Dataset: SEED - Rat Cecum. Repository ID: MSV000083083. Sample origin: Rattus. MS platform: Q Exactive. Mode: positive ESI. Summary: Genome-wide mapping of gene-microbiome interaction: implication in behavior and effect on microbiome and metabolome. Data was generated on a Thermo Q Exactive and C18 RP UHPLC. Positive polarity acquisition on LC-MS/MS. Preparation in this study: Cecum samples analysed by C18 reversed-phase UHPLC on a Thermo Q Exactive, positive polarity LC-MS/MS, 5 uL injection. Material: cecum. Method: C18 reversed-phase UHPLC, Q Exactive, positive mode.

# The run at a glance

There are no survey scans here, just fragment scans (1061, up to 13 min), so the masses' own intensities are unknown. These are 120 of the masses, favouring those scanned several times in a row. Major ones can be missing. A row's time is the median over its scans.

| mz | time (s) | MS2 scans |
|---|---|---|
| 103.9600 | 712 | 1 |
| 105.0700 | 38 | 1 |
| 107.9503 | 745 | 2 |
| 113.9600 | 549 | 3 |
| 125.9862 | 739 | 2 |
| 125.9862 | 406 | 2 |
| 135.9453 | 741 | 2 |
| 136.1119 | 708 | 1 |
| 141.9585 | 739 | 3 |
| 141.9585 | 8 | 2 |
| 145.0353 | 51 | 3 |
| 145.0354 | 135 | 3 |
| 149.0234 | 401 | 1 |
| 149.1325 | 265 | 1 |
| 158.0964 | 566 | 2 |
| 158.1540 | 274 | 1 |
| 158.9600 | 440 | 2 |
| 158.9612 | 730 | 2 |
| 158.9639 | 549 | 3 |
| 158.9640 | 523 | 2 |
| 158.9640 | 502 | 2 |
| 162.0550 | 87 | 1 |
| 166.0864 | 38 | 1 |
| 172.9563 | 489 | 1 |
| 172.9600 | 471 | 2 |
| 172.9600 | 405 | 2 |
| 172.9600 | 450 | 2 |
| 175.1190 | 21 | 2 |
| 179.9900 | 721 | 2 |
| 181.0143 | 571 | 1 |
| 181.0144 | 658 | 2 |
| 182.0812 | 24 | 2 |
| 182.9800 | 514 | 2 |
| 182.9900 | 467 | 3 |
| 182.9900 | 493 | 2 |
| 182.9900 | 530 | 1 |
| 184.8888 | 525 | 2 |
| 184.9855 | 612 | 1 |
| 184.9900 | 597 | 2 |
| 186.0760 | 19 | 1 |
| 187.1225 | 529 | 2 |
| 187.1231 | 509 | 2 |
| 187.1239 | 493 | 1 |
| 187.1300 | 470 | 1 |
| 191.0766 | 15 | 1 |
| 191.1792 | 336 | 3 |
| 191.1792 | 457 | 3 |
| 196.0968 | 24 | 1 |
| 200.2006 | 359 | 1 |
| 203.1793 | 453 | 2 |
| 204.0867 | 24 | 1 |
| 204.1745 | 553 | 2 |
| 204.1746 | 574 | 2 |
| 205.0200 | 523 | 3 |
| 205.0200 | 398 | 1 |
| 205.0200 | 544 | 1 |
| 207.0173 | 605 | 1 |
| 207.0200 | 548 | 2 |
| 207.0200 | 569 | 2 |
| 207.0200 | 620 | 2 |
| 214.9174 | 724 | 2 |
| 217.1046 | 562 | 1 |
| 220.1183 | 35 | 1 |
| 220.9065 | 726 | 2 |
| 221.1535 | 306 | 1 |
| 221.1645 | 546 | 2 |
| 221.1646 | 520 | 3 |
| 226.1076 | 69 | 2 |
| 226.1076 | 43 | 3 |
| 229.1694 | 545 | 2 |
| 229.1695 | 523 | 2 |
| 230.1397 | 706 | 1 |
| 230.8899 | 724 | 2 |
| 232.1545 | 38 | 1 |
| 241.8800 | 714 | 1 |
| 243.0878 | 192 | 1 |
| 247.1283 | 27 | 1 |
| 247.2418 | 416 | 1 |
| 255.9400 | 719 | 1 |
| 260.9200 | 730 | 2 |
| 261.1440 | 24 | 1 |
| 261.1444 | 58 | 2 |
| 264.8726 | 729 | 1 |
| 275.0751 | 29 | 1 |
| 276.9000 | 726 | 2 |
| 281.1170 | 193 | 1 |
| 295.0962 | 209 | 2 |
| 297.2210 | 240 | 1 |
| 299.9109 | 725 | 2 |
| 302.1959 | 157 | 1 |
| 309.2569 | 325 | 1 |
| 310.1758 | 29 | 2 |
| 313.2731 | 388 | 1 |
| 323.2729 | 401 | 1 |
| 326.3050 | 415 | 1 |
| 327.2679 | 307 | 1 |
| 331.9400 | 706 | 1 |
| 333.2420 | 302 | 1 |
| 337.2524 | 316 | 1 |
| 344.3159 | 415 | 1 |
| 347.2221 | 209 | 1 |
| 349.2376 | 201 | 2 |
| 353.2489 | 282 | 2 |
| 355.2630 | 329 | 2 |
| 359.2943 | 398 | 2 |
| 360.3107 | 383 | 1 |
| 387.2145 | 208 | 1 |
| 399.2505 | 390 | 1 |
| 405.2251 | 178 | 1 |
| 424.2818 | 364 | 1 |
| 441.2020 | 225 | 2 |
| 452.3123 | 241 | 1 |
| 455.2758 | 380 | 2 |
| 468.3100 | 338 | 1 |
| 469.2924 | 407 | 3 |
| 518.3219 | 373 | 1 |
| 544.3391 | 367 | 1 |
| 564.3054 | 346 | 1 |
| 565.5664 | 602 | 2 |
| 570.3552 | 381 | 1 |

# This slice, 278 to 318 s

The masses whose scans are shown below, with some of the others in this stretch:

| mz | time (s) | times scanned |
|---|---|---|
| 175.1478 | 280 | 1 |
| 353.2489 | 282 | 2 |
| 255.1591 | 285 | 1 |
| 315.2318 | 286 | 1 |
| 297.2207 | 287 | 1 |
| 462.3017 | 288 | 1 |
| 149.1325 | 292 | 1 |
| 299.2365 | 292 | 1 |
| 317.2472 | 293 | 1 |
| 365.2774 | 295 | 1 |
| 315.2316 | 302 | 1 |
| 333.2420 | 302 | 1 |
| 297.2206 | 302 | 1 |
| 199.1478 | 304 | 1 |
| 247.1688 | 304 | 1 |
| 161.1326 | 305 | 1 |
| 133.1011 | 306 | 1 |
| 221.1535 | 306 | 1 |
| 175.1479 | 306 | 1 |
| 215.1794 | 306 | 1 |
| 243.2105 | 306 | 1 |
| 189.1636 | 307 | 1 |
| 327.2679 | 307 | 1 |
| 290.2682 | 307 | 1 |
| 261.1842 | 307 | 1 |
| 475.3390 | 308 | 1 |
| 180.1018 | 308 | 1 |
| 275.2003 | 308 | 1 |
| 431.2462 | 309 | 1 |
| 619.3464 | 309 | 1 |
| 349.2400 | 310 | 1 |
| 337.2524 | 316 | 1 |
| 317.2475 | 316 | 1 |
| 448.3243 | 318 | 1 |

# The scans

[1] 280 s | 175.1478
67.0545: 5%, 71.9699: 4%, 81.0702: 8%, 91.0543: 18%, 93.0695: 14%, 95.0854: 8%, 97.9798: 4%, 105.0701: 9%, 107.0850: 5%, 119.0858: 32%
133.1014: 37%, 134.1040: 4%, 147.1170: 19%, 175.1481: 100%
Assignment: The ion is C13H19+. Confidence 1.00.
Possible structures for C13H20O [M+H-H2O]+ (probability):
2,5,5-trimethyl-1,3,6,7-tetrahydronaphthalen-2-ol, CC1(O)CC=C2C(=CCCC2(C)C)C1: 0.12
CC1=CC2=CC(O)CC(C)(C)C2CC1 (in silico): 0.03
something else: 0.85
Peak assignments:
67.0545 C5H7+
81.0702 C6H9+ (loss of C7H10)
91.0543 C7H7+ (loss of C6H12)
93.0695 C7H9+ (loss of C6H10)
95.0854 C7H11+ (loss of C6H8)
105.0701 C8H9+ (loss of C5H10)
107.0850 C8H11+ (loss of C5H8)
119.0858 C9H11+ (loss of C4H8)
133.1014 C10H13+ (loss of C3H6)
147.1170 C11H15+ (loss of C2H4)
175.1481 C13H19+ (precursor)

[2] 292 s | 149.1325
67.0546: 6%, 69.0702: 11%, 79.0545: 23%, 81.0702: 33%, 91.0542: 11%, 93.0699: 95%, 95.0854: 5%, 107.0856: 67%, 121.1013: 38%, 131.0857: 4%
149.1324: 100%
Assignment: The ion is C11H17+. Confidence 1.00.
Peak assignments:
67.0546 C5H7+ (loss of C6H10)
69.0702 C5H9+ (loss of C6H8)
79.0545 C6H7+ (loss of C5H10)
81.0702 C6H9+ (loss of C5H8)
91.0542 C7H7+ (loss of C4H10)
93.0699 C7H9+ (loss of C4H8)
95.0854 C7H11+ (loss of C4H6)
107.0856 C8H11+ (loss of C3H6)
121.1013 C9H13+ (loss of C2H4)
149.1324 C11H17+ (precursor)

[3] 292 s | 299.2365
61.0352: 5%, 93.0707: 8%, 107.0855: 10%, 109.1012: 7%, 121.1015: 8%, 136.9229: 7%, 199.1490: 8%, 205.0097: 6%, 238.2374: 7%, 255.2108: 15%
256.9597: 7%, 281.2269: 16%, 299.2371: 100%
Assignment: The ion is C21H31O+. Confidence 0.93.
Possible structures for C21H30O [M+H]+ (probability):
C=CC1CCC2C3CCC4CC(=O)C=CC4(C)C3CCC12C: 0.10
C=C1CC2C3CC=C4CC(C)CCC4(C)C3CCC2(C)C1=O: 0.05
CC1=CC2=CCC3C4CCC(=O)C4(C)CCC3(C)C2(C)CC1: 0.03
something else: 0.82
Peak assignments:
93.0707 C7H9+
107.0855 C8H11+
109.1012 C8H13+
121.1015 C9H13+
199.1490 C15H19+
255.2108 C19H27+ (loss of C2H4O)
281.2269 C21H29+ (loss of H2O)
299.2371 C21H31O+ (precursor)

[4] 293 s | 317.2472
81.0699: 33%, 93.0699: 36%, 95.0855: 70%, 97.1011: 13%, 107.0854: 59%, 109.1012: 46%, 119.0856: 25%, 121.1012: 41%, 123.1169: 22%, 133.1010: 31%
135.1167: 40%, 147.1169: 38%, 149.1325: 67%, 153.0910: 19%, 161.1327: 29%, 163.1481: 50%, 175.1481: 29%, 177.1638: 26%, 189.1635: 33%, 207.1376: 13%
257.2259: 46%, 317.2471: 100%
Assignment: The ion is C21H33O2+. Confidence 1.00.
Peak assignments:
81.0699 C6H9+
93.0699 C7H9+
95.0855 C7H11+
97.1011 C7H13+
107.0854 C8H11+
109.1012 C8H13+
119.0856 C9H11+
121.1012 C9H13+
123.1169 C9H15+
133.1010 C10H13+
135.1167 C10H15+
147.1169 C11H15+
149.1325 C11H17+
153.0910 C9H13O2+
161.1327 C12H17+
163.1481 C12H19+
175.1481 C13H19+
177.1638 C13H21+
189.1635 C14H21+
207.1376 C13H19O2+
257.2259 C19H29+ (loss of C2H4O2)
317.2471 C21H33O2+ (precursor)

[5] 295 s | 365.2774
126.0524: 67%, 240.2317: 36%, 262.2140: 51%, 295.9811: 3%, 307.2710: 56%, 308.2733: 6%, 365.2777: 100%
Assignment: Lauramidopropyl betaine, CCCCCCCCCCCC(=O)NCCC[N+](C)(C)CC(=O)[O-] or a close isomer (C19H38N2O3, [M+Na]+). Confidence 0.94. Likely class: Carboxylic acids and derivatives.
Peak assignments:
126.0524 C4H9NNaO2+
240.2317 C15H30NO+
262.2140 C15H29NNaO+
307.2710 C17H36N2NaO+ (loss of C2H2O2)
365.2777 C19H38N2NaO3+ (precursor)

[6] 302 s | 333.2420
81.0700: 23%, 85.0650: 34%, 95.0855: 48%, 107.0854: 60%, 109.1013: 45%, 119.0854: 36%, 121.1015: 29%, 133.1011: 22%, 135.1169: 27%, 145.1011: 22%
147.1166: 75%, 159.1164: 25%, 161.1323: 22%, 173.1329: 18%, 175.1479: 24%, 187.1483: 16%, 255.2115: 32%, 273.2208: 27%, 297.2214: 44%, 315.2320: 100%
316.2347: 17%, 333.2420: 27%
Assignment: Likely formula C21H32O3 ([M+H]+, ion C21H33O3+). Confidence 0.87.
Possible structures for C21H32O3 [M+H]+ (probability):
Alfaxalone, CC(=O)C1CCC2C3CCC4CC(O)CCC4(C)C3C(=O)CC12C: 0.24
CC(=O)C1CCC2C3CCC4CCC(O)CC4(C)C3C(=O)CC12C: 0.06
CC(=O)C1CCC2C3CCC4CCCC(O)C4(C)C3C(=O)CC12C: 0.05
CC(=O)C1CCC2C3CCC4CC(O)C(=O)CC4(C)C3CCC12C: 0.05
CC(=O)C1CCC2(C)C(CCC3C4CCC(=O)OC4(C)CCC32)C1 (in silico): 0.03
something else: 0.57
Peak assignments:
81.0700 C6H9+
85.0650 C5H9O+
95.0855 C7H11+
107.0854 C8H11+
109.1013 C8H13+
119.0854 C9H11+
121.1015 C9H13+
133.1011 C10H13+
135.1169 C10H15+
145.1011 C11H13+
147.1166 C11H15+
159.1164 C12H15+
161.1323 C12H17+
173.1329 C13H17+
175.1479 C13H19+
187.1483 C14H19+
255.2115 C19H27+ (loss of C2H6O3)
273.2208 C19H29O+ (loss of C2H4O2)
297.2214 C21H29O+ (loss of 2 H2O)
315.2320 C21H31O2+ (loss of H2O)
333.2420 C21H33O3+ (precursor)

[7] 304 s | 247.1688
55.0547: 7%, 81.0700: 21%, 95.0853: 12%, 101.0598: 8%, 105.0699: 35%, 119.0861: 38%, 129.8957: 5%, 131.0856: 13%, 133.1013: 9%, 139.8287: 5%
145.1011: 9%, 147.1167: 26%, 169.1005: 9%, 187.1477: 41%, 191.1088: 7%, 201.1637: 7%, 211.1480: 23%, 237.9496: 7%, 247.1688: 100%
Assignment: The ion is C16H23O2+. Confidence 1.00.
Peak assignments:
55.0547 C4H7+
81.0700 C6H9+
95.0853 C7H11+
101.0598 C5H9O2+
105.0699 C8H9+
119.0861 C9H11+
131.0856 C10H11+
133.1013 C10H13+
145.1011 C11H13+
147.1167 C11H15+
169.1005 C13H13+
187.1477 C14H19+ (loss of C2H4O2)
201.1637 C15H21+ (loss of CH2O2)
211.1480 C16H19+ (loss of 2 H2O)
247.1688 C16H23O2+ (precursor)

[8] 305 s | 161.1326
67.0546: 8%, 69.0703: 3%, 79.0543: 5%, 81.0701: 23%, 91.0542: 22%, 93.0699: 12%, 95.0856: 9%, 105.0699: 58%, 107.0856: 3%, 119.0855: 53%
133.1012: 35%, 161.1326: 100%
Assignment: The ion is C12H17+. Confidence 0.99.
Peak assignments:
67.0546 C5H7+ (loss of C7H10)
69.0703 C5H9+ (loss of C7H8)
79.0543 C6H7+ (loss of C6H10)
81.0701 C6H9+ (loss of C6H8)
91.0542 C7H7+ (loss of C5H10)
93.0699 C7H9+ (loss of C5H8)
95.0856 C7H11+ (loss of C5H6)
105.0699 C8H9+ (loss of C4H8)
107.0856 C8H11+ (loss of C4H6)
119.0855 C9H11+ (loss of C3H6)
133.1012 C10H13+ (loss of C2H4)
161.1326 C12H17+ (precursor)

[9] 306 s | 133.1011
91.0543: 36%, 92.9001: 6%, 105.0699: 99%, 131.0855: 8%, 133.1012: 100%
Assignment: The ion is C10H13+. Confidence 1.00.
Peak assignments:
91.0543 C7H7+ (loss of C3H6)
105.0699 C8H9+ (loss of C2H4)
133.1012 C10H13+ (precursor)

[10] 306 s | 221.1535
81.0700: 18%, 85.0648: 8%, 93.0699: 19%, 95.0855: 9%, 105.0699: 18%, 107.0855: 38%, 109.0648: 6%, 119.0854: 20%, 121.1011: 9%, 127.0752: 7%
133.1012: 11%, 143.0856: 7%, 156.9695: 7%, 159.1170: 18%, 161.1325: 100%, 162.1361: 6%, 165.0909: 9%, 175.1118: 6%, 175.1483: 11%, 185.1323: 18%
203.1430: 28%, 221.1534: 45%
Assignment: The ion is C14H21O2+. Confidence 1.00.
Peak assignments:
81.0700 C6H9+
85.0648 C5H9O+
93.0699 C7H9+
95.0855 C7H11+
105.0699 C8H9+
107.0855 C8H11+
109.0648 C7H9O+
119.0854 C9H11+
121.1011 C9H13+
127.0752 C7H11O2+ (loss of C7H10)
133.1012 C10H13+ (loss of C4H8O2)
143.0856 C11H11+
159.1170 C12H15+ (loss of C2H6O2)
161.1325 C12H17+ (loss of C2H4O2)
165.0909 C10H13O2+ (loss of C4H8)
175.1118 C12H15O+ (loss of C2H6O)
175.1483 C13H19+ (loss of CH2O2)
185.1323 C14H17+ (loss of 2 H2O)
203.1430 C14H19O+ (loss of H2O)
221.1534 C14H21O2+ (precursor)

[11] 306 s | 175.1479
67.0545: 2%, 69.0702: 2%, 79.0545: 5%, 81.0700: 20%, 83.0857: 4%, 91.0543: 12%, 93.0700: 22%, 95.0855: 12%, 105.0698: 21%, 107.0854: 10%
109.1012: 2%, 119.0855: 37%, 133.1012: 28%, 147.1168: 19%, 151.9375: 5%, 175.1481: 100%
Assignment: The ion is C13H19+. Confidence 1.00.
Peak assignments:
67.0545 C5H7+
69.0702 C5H9+
79.0545 C6H7+ (loss of C7H12)
81.0700 C6H9+ (loss of C7H10)
83.0857 C6H11+ (loss of C7H8)
91.0543 C7H7+ (loss of C6H12)
93.0700 C7H9+ (loss of C6H10)
95.0855 C7H11+ (loss of C6H8)
105.0698 C8H9+ (loss of C5H10)
107.0854 C8H11+ (loss of C5H8)
109.1012 C8H13+ (loss of C5H6)
119.0855 C9H11+ (loss of C4H8)
133.1012 C10H13+ (loss of C3H6)
147.1168 C11H15+ (loss of C2H4)
175.1481 C13H19+ (precursor)

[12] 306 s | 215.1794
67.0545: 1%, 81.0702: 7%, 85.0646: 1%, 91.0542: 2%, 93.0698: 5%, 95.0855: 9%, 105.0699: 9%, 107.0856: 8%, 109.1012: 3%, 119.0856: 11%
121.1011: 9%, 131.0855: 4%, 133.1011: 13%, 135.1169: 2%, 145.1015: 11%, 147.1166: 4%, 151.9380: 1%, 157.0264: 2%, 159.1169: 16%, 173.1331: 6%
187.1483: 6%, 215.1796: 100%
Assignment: The ion is C16H23+. Confidence 1.00.
Peak assignments:
67.0545 C5H7+
81.0702 C6H9+
91.0542 C7H7+
93.0698 C7H9+
95.0855 C7H11+
105.0699 C8H9+
107.0856 C8H11+
109.1012 C8H13+
119.0856 C9H11+ (loss of C7H12)
121.1011 C9H13+ (loss of C7H10)
131.0855 C10H11+ (loss of C6H12)
133.1011 C10H13+ (loss of C6H10)
135.1169 C10H15+ (loss of C6H8)
145.1015 C11H13+ (loss of C5H10)
147.1166 C11H15+ (loss of C5H8)
159.1169 C12H15+ (loss of C4H8)
173.1331 C13H17+ (loss of C3H6)
187.1483 C14H19+ (loss of C2H4)
215.1796 C16H23+ (precursor)

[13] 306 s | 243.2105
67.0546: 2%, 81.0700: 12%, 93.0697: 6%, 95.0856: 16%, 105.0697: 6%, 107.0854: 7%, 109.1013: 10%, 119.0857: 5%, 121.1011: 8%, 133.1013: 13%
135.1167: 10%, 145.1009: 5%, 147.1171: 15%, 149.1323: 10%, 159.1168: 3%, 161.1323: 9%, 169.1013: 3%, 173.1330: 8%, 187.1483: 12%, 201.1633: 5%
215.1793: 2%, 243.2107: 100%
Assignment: The ion is C18H27+. Confidence 1.00.
Peak assignments:
67.0546 C5H7+
81.0700 C6H9+
93.0697 C7H9+
95.0856 C7H11+
105.0697 C8H9+
107.0854 C8H11+
109.1013 C8H13+
119.0857 C9H11+
121.1011 C9H13+
133.1013 C10H13+
135.1167 C10H15+
145.1009 C11H13+ (loss of C7H14)
147.1171 C11H15+ (loss of C7H12)
149.1323 C11H17+ (loss of C7H10)
159.1168 C12H15+ (loss of C6H12)
161.1323 C12H17+ (loss of C6H10)
173.1330 C13H17+ (loss of C5H10)
187.1483 C14H19+ (loss of C4H8)
201.1633 C15H21+ (loss of C3H6)
215.1793 C16H23+ (loss of C2H4)
243.2107 C18H27+ (precursor)

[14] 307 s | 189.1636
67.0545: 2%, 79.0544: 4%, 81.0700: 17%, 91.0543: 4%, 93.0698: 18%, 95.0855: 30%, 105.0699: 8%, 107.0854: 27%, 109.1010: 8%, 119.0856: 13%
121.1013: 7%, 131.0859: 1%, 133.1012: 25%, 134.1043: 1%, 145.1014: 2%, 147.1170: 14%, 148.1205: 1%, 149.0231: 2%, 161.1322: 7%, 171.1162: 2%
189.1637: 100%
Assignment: The ion is C14H21+. Confidence 1.00.
Peak assignments:
67.0545 C5H7+
79.0544 C6H7+
81.0700 C6H9+
91.0543 C7H7+ (loss of C7H14)
93.0698 C7H9+ (loss of C7H12)
95.0855 C7H11+ (loss of C7H10)
105.0699 C8H9+ (loss of C6H12)
107.0854 C8H11+ (loss of C6H10)
109.1010 C8H13+ (loss of C6H8)
119.0856 C9H11+ (loss of C5H10)
121.1013 C9H13+ (loss of C5H8)
131.0859 C10H11+ (loss of C4H10)
133.1012 C10H13+ (loss of C4H8)
145.1014 C11H13+ (loss of C3H8)
147.1170 C11H15+ (loss of C3H6)
161.1322 C12H17+ (loss of C2H4)
189.1637 C14H21+ (precursor)

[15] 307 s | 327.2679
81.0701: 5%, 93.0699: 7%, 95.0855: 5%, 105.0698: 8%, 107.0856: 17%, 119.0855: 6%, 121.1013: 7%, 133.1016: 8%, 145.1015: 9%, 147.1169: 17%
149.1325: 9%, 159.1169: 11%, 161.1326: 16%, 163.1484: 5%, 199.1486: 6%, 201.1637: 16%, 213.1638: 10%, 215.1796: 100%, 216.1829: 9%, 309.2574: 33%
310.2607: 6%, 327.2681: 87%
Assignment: The ion is C23H35O+. Confidence 1.00. Likely class: Steroids and steroid derivatives.
Possible structures for C23H34O [M+H]+ (probability):
C=C1C=CCC23CCC4C(CCC5CC(O)CCC54C)C2CCC13: 0.07
C#CC(C)C1CCC2C3CC=C4CC(O)CCC4(C)C3CCC12C: 0.06
CC1CC(O)CC2CCC3=C4CCC5CCCCC5C4=CCC3C12: 0.03
something else: 0.84
Peak assignments:
81.0701 C6H9+
93.0699 C7H9+
95.0855 C7H11+
105.0698 C8H9+
107.0856 C8H11+
119.0855 C9H11+
121.1013 C9H13+
133.1016 C10H13+
145.1015 C11H13+
147.1169 C11H15+
149.1325 C11H17+
159.1169 C12H15+
161.1326 C12H17+
163.1484 C12H19+
199.1486 C15H19+
201.1637 C15H21+
213.1638 C16H21+
215.1796 C16H23+
309.2574 C23H33+ (loss of H2O)
327.2681 C23H35O+ (precursor)

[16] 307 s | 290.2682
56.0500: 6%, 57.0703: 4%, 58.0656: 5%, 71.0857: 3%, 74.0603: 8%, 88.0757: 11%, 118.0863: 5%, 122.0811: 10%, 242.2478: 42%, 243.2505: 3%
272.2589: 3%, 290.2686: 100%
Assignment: Likely formula C16H35NO3 ([M+H]+, ion C16H36NO3+). Confidence 0.90. Likely class: Organonitrogen compounds.
Possible structures for C16H35NO3 [M+H]+ (probability):
N,N-bis(2-hydroxyethyl)dodecan-1-amine oxide, CCCCCCCCCCCC[N+]([O-])(CCO)CCO: 0.49
something else: 0.51
Peak assignments:
56.0500 C3H6N+
57.0703 C4H9+
58.0656 C3H8N+
71.0857 C5H11+
74.0603 C3H8NO+
88.0757 C4H10NO+
118.0863 C5H12NO2+
122.0811 C4H12NO3+
242.2478 C15H32NO+ (loss of CH4O2)
272.2589 C16H34NO2+ (loss of H2O)
290.2686 C16H36NO3+ (precursor)

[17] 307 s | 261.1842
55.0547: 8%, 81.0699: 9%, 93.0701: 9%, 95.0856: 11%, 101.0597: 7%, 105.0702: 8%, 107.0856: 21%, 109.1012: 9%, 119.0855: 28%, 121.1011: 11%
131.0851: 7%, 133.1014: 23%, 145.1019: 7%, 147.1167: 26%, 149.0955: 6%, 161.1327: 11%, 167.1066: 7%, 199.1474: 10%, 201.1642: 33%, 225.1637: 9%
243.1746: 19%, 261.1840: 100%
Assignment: The ion is C17H25O2+. Confidence 1.00.
Peak assignments:
55.0547 C4H7+
81.0699 C6H9+
93.0701 C7H9+
95.0856 C7H11+
101.0597 C5H9O2+
105.0702 C8H9+
107.0856 C8H11+
109.1012 C8H13+
119.0855 C9H11+
121.1011 C9H13+
131.0851 C10H11+
133.1014 C10H13+
145.1019 C11H13+
147.1167 C11H15+
149.0955 C10H13O+
161.1327 C12H17+
167.1066 C10H15O2+ (loss of C7H10)
199.1474 C15H19+ (loss of C2H6O2)
201.1642 C15H21+ (loss of C2H4O2)
225.1637 C17H21+ (loss of 2 H2O)
243.1746 C17H23O+ (loss of H2O)
261.1840 C17H25O2+ (precursor)

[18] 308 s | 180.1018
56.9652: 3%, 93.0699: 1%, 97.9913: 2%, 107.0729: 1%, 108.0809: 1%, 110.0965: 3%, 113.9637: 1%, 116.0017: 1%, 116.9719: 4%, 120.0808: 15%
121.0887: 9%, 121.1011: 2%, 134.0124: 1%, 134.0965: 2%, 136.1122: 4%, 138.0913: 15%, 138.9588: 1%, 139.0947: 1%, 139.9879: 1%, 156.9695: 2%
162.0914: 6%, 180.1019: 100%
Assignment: The ion is C10H14NO2+. Confidence 0.99.
Peak assignments:
93.0699 C7H9+ (loss of C3H5NO2)
108.0809 C7H10N+ (loss of C3H4O2)
110.0965 C7H12N+ (loss of C3H2O2)
120.0808 C8H10N+ (loss of C2H4O2)
121.0887 C8H11N+•
121.1011 C9H13+ (loss of CHNO2)
134.0965 C9H12N+ (loss of CH2O2)
136.1122 C9H14N+ (loss of CO2)
138.0913 C8H12NO+ (loss of C2H2O)
162.0914 C10H12NO+ (loss of H2O)
180.1019 C10H14NO2+ (precursor)

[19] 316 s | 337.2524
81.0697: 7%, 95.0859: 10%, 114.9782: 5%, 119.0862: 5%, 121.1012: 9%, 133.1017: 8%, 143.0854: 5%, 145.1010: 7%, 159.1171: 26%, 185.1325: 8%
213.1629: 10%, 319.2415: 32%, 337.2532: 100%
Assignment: The ion is C24H33O+. Confidence 0.98. Likely class: Steroids and steroid derivatives.
Peak assignments:
81.0697 C6H9+
95.0859 C7H11+
119.0862 C9H11+
121.1012 C9H13+
133.1017 C10H13+
143.0854 C11H11+
145.1010 C11H13+
159.1171 C12H15+
185.1325 C14H17+
213.1629 C16H21+
319.2415 C24H31+ (loss of H2O)
337.2532 C24H33O+ (precursor)

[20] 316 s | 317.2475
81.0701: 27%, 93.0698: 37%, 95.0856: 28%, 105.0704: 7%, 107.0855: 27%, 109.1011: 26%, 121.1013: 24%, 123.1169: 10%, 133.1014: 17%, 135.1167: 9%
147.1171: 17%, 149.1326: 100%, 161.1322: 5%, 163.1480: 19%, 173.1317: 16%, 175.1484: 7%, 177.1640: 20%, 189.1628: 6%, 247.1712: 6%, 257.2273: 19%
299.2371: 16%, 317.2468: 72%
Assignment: The ion is C21H33O2+. Confidence 1.00.
Peak assignments:
81.0701 C6H9+
93.0698 C7H9+
95.0856 C7H11+
105.0704 C8H9+
107.0855 C8H11+
109.1011 C8H13+
121.1013 C9H13+
123.1169 C9H15+
133.1014 C10H13+
135.1167 C10H15+
147.1171 C11H15+
149.1326 C11H17+
161.1322 C12H17+
163.1480 C12H19+
173.1317 C13H17+
175.1484 C13H19+
177.1640 C13H21+
257.2273 C19H29+ (loss of C2H4O2)
299.2371 C21H31O+ (loss of H2O)
317.2468 C21H33O2+ (precursor)

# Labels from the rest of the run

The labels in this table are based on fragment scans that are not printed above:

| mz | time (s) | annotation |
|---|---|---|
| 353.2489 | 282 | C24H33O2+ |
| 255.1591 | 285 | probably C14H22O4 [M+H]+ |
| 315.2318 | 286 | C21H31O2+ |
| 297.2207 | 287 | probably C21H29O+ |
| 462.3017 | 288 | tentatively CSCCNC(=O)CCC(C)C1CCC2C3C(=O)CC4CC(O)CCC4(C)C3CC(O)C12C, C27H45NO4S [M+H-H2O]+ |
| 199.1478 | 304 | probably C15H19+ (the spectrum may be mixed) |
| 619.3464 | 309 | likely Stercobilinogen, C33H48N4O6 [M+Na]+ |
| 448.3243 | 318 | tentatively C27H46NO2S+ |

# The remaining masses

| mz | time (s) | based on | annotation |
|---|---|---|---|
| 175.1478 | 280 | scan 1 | C13H19+ |
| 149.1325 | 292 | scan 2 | C11H17+ |
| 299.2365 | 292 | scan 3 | C21H31O+ |
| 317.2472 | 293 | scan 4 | C21H33O2+ |
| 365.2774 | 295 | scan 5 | Lauramidopropyl betaine or an isomer, C19H38N2O3 [M+Na]+, usually a lab contaminant |
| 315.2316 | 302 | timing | probably [M+H-H2O]+ of the molecule that gives 333.2420 (C21H32O3) |
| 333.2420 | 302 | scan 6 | probably C21H32O3 [M+H]+ |
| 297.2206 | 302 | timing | probably [M+H-2H2O]+ of the molecule that gives 333.2420 (C21H32O3) |
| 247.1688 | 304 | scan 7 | C16H23O2+ |
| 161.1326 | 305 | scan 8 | C12H17+ |
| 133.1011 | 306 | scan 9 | C10H13+ |
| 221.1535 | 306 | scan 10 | C14H21O2+ |
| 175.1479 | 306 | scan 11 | C13H19+ |
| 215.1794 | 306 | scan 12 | C16H23+ |
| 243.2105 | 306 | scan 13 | C18H27+ |
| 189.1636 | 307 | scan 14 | C14H21+ |
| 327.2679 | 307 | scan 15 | C23H35O+ |
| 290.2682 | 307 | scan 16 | probably C16H35NO3 [M+H]+ |
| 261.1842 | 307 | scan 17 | C17H25O2+ |
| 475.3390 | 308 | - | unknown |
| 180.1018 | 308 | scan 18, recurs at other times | C10H14NO2+ (perhaps background, or a peak's tail) |
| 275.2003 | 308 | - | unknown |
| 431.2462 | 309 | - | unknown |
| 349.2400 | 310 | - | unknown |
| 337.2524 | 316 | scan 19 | C24H33O+ |
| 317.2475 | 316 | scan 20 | C21H33O2+ |

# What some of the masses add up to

- At 302 s, 3 masses probably come from one molecule, C21H32O3: 333.2420 [M+H]+, 315.2316 [M+H-H2O]+ and 297.2206 [M+H-2H2O]+.